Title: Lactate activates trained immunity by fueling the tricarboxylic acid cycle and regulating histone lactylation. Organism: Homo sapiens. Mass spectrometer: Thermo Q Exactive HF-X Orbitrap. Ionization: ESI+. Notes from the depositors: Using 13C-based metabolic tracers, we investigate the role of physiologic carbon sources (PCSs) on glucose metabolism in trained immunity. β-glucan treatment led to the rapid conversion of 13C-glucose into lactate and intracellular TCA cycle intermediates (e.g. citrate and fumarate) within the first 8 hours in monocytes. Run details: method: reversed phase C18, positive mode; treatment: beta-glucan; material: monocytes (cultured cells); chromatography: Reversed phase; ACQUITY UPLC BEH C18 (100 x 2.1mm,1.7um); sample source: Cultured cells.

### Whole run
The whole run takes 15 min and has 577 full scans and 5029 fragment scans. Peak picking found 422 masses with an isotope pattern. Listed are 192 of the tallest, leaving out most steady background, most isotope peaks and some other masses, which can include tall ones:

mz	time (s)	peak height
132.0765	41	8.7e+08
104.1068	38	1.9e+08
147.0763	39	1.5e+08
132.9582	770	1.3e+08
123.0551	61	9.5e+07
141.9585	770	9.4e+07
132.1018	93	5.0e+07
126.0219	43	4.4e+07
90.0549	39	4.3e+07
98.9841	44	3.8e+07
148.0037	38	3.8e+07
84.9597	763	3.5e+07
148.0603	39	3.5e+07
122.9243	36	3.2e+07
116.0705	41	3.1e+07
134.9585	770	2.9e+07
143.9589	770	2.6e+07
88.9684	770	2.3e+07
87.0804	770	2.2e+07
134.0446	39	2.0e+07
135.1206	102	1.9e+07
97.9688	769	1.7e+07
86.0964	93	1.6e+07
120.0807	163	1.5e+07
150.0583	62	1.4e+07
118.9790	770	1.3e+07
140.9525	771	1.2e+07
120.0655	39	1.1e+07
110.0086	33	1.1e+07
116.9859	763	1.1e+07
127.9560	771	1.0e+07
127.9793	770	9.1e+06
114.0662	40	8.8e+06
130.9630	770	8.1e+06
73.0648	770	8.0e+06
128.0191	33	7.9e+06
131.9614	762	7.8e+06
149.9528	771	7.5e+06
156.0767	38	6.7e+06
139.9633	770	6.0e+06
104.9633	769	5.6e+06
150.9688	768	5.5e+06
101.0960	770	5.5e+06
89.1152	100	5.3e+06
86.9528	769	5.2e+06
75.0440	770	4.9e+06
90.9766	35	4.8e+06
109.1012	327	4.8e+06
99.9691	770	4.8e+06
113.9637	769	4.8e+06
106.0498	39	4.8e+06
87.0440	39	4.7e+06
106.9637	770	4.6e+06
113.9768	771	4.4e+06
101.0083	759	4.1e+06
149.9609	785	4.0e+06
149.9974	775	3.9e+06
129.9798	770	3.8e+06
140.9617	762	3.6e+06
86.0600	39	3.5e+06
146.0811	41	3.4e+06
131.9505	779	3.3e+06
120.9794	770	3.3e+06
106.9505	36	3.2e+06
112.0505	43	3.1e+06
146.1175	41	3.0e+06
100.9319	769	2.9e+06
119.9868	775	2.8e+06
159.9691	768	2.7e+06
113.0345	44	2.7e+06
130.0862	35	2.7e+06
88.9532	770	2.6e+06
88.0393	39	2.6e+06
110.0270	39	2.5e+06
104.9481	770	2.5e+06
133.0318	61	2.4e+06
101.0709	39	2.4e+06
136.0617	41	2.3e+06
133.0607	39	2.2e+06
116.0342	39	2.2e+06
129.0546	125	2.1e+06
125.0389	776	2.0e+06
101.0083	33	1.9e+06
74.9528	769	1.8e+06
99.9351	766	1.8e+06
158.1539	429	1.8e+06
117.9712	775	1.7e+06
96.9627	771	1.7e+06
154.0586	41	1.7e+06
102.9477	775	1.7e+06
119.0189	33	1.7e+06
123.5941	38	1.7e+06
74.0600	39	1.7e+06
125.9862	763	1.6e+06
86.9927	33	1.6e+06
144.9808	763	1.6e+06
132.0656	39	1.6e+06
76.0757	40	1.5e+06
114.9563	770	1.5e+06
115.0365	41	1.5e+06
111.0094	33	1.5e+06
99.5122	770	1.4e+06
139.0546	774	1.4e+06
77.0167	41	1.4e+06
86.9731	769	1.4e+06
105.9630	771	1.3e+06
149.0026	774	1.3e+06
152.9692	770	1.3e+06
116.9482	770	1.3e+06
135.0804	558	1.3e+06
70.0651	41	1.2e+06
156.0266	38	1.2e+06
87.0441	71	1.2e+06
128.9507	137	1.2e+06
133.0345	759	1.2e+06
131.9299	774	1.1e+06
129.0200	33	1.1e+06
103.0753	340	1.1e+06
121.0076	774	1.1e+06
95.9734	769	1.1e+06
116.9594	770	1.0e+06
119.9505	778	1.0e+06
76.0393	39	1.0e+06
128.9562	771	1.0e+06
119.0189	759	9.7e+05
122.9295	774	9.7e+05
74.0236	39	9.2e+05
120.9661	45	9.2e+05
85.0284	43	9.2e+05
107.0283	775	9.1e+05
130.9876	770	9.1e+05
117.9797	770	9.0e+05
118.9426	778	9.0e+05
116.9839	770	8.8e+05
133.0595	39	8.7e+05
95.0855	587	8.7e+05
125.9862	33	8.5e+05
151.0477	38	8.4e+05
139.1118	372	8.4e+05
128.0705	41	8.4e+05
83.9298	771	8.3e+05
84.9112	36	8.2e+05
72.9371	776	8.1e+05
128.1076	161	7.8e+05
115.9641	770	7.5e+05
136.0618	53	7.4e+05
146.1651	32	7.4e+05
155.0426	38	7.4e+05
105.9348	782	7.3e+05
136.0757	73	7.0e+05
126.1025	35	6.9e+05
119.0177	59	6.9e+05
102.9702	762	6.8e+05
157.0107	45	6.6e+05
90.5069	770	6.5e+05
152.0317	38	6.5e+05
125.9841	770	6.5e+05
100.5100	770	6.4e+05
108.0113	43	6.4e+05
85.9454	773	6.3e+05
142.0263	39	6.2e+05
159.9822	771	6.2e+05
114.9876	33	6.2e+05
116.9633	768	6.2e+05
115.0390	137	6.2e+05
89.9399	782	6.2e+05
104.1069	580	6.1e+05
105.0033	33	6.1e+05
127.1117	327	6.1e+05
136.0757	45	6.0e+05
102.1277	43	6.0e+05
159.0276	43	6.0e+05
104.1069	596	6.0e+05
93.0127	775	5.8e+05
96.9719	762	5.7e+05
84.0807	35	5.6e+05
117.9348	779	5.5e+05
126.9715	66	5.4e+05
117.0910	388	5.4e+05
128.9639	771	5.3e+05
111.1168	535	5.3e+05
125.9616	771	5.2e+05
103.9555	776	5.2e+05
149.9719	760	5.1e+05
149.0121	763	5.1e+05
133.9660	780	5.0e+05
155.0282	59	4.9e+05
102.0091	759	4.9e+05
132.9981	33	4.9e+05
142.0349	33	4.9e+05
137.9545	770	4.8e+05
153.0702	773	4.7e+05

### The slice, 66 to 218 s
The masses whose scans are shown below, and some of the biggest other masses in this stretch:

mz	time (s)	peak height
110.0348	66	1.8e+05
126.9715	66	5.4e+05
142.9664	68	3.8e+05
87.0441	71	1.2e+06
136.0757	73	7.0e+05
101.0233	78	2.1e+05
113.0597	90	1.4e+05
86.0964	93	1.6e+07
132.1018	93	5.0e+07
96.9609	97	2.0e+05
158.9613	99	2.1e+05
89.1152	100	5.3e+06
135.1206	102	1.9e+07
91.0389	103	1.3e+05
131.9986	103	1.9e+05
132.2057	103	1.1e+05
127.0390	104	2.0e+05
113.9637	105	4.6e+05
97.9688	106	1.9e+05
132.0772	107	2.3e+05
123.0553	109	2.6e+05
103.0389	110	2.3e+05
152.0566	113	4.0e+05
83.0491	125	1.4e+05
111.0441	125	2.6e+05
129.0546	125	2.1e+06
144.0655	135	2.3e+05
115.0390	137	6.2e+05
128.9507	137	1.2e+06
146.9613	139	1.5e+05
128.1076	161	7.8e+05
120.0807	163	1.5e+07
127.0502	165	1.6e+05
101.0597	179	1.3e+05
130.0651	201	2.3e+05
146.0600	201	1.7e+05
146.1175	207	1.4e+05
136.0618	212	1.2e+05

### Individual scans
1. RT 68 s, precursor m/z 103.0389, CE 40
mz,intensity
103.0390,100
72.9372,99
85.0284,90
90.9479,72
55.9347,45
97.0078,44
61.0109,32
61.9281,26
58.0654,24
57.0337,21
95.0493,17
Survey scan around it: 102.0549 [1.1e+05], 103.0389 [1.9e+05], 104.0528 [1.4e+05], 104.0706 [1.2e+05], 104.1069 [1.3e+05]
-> C4H7O3+; most likely C4H6O3 as [M+H]+. No structure assigned. Some main peaks are unassigned, so the spectrum may be mixed.

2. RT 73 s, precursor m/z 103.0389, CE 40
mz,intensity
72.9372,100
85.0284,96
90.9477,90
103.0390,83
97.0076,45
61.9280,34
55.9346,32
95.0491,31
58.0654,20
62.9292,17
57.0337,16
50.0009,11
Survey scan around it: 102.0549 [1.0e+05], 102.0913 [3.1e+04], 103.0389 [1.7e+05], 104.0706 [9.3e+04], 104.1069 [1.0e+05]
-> C4H7O3+; most likely C4H6O3 as [M+H]+. No structure assigned. Some main peaks are unassigned, so the spectrum may be mixed.

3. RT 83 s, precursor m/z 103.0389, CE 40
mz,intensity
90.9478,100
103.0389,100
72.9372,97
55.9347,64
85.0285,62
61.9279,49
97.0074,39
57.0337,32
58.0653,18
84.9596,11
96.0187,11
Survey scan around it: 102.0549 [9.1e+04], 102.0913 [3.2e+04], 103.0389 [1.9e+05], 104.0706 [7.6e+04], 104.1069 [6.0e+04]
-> C4H7O3+; most likely C4H6O3 as [M+H]+. No structure assigned. Some main peaks are unassigned, so the spectrum may be mixed.

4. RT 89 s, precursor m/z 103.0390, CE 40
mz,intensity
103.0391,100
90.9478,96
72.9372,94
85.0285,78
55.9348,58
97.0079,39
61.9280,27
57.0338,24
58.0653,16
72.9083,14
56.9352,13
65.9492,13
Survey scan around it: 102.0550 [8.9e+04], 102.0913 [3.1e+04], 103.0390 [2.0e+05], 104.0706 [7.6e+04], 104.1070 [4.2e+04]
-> C4H7O3+; most likely C4H6O3 as [M+H]+. No structure assigned. Some main peaks are unassigned, so the spectrum may be mixed.

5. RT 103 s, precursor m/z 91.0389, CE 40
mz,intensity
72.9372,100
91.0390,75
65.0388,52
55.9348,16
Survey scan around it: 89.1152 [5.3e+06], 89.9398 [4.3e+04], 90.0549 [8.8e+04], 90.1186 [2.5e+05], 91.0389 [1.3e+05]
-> C3H7O3+; most likely C3H6O3 as [M+H]+. No structure assigned.

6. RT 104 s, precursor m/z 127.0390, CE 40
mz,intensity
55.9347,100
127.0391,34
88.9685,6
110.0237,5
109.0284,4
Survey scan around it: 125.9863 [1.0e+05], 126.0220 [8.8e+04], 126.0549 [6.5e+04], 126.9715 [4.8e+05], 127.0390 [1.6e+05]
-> Ion formula probably C6H7O3+. Some main peaks are unassigned, so the spectrum may be mixed. The spectrum may be mixed.

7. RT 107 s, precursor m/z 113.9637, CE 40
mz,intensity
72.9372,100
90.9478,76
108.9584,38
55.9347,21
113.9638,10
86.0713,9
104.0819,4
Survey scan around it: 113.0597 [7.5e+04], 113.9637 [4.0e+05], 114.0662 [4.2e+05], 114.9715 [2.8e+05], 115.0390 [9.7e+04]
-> Likely iron adduct ion: FeC2H4NO+. The spectrum may be mixed.

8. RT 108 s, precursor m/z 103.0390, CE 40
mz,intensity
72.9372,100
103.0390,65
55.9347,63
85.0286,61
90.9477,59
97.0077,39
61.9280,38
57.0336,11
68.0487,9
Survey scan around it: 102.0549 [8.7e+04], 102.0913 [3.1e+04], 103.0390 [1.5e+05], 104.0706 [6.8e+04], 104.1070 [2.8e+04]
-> C4H7O3+; most likely C4H6O3 as [M+H]+. No structure assigned. Some main peaks are unassigned, so the spectrum may be mixed.

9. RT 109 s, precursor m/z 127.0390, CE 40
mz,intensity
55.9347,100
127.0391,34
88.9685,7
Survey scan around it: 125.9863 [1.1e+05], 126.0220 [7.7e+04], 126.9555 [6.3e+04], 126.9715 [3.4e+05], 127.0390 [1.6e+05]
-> Ion formula probably C6H7O3+. Some main peaks are unassigned, so the spectrum may be mixed. The spectrum may be mixed.

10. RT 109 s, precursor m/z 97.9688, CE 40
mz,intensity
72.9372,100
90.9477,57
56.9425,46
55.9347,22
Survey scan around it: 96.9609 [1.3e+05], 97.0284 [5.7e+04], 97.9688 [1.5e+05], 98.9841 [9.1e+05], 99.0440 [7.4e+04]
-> Likely inorganic or metal-containing ion.

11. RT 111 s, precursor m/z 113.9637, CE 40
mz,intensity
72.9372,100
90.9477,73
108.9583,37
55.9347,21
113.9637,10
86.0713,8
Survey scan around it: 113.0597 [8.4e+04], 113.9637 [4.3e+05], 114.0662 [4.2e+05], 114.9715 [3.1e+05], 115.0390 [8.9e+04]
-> Likely iron adduct ion: FeC2H4NO+. The spectrum may be mixed.

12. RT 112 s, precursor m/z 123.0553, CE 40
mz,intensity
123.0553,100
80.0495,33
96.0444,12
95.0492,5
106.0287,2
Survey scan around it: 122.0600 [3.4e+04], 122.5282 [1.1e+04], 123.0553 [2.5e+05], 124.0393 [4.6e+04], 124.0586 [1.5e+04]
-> [M+H]+ of C6H6N2O, probably Nicotinamide, NC(=O)c1cccnc1. Likely class: Pyridines and derivatives.
Assigned peaks:
  123.0553 = C6H7N2O+ precursor
  106.0287 = C6H4NO+ (NH3 lost)
  96.0444 = C5H6NO+ (HCN lost)
  80.0495 = C5H6N+ (HNCO lost)
Chance of each structure for C6H6N2O [M+H]+:
  Nicotinamide, NC(=O)c1cccnc1, p=81%
  something else, p=19%

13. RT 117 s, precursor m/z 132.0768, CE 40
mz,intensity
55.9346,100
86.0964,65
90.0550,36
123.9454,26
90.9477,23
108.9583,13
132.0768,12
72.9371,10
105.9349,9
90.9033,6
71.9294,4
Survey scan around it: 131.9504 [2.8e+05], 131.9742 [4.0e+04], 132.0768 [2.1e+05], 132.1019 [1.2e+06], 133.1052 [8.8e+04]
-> Likely inorganic or metal-containing ion. The spectrum may be mixed.

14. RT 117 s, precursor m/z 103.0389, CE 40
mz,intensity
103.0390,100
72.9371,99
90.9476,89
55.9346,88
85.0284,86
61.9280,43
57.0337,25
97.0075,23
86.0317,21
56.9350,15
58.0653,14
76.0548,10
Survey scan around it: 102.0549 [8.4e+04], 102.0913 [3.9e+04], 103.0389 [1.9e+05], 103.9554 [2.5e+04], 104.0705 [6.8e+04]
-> C4H7O3+; most likely C4H6O3 as [M+H]+. No structure assigned. Some main peaks are unassigned, so the spectrum may be mixed.

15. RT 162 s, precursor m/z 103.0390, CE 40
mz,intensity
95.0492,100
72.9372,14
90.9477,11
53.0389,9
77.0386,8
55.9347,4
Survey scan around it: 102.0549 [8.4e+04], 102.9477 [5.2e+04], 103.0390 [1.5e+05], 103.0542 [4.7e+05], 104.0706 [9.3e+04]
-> Composition C4H7O3+; not identified further. This scan alone may not settle the call. The spectrum may be mixed.

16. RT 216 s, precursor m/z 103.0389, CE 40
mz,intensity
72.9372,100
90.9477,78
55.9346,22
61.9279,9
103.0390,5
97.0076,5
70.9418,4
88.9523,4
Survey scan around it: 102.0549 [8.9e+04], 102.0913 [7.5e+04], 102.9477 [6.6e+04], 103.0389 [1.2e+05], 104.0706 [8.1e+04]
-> C4H7O3+; most likely C4H6O3 as [M+H]+. No structure assigned. Some main peaks are unassigned, so the spectrum may be mixed. The spectrum may be mixed.

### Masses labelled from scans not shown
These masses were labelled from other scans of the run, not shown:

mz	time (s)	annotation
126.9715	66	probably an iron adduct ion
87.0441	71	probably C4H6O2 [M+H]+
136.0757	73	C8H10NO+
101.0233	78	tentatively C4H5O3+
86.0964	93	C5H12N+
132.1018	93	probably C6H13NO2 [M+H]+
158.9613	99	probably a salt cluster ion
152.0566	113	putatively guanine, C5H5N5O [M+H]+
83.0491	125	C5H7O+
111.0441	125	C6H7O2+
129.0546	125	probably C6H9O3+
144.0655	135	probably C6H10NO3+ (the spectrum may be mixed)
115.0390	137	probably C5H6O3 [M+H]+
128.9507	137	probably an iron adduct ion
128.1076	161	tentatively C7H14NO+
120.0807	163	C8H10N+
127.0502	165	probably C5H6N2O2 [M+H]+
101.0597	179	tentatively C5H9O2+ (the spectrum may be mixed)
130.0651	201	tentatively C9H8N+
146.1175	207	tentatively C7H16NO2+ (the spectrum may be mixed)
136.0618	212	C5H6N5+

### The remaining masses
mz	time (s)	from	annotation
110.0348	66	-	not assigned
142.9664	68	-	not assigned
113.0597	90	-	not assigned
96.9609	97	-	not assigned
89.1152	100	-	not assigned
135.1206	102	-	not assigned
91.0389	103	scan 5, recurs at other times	probably C3H6O3 [M+H]+ (perhaps background, or a peak's tail)
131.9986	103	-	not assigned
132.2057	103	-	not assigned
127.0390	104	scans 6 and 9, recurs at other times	tentatively C6H7O3+ (the spectrum may be mixed) (perhaps background, or a peak's tail)
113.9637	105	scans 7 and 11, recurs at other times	probably an iron adduct ion (perhaps background, or a peak's tail)
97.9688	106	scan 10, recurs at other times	probably an inorganic or metal-containing ion (perhaps background, or a peak's tail)
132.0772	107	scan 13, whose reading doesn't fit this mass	not assigned
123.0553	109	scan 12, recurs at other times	likely Nicotinamide, C6H6N2O [M+H]+ (perhaps background, or a peak's tail)
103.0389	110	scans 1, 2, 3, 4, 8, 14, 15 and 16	probably C4H6O3 [M+H]+ (the spectrum may be mixed)
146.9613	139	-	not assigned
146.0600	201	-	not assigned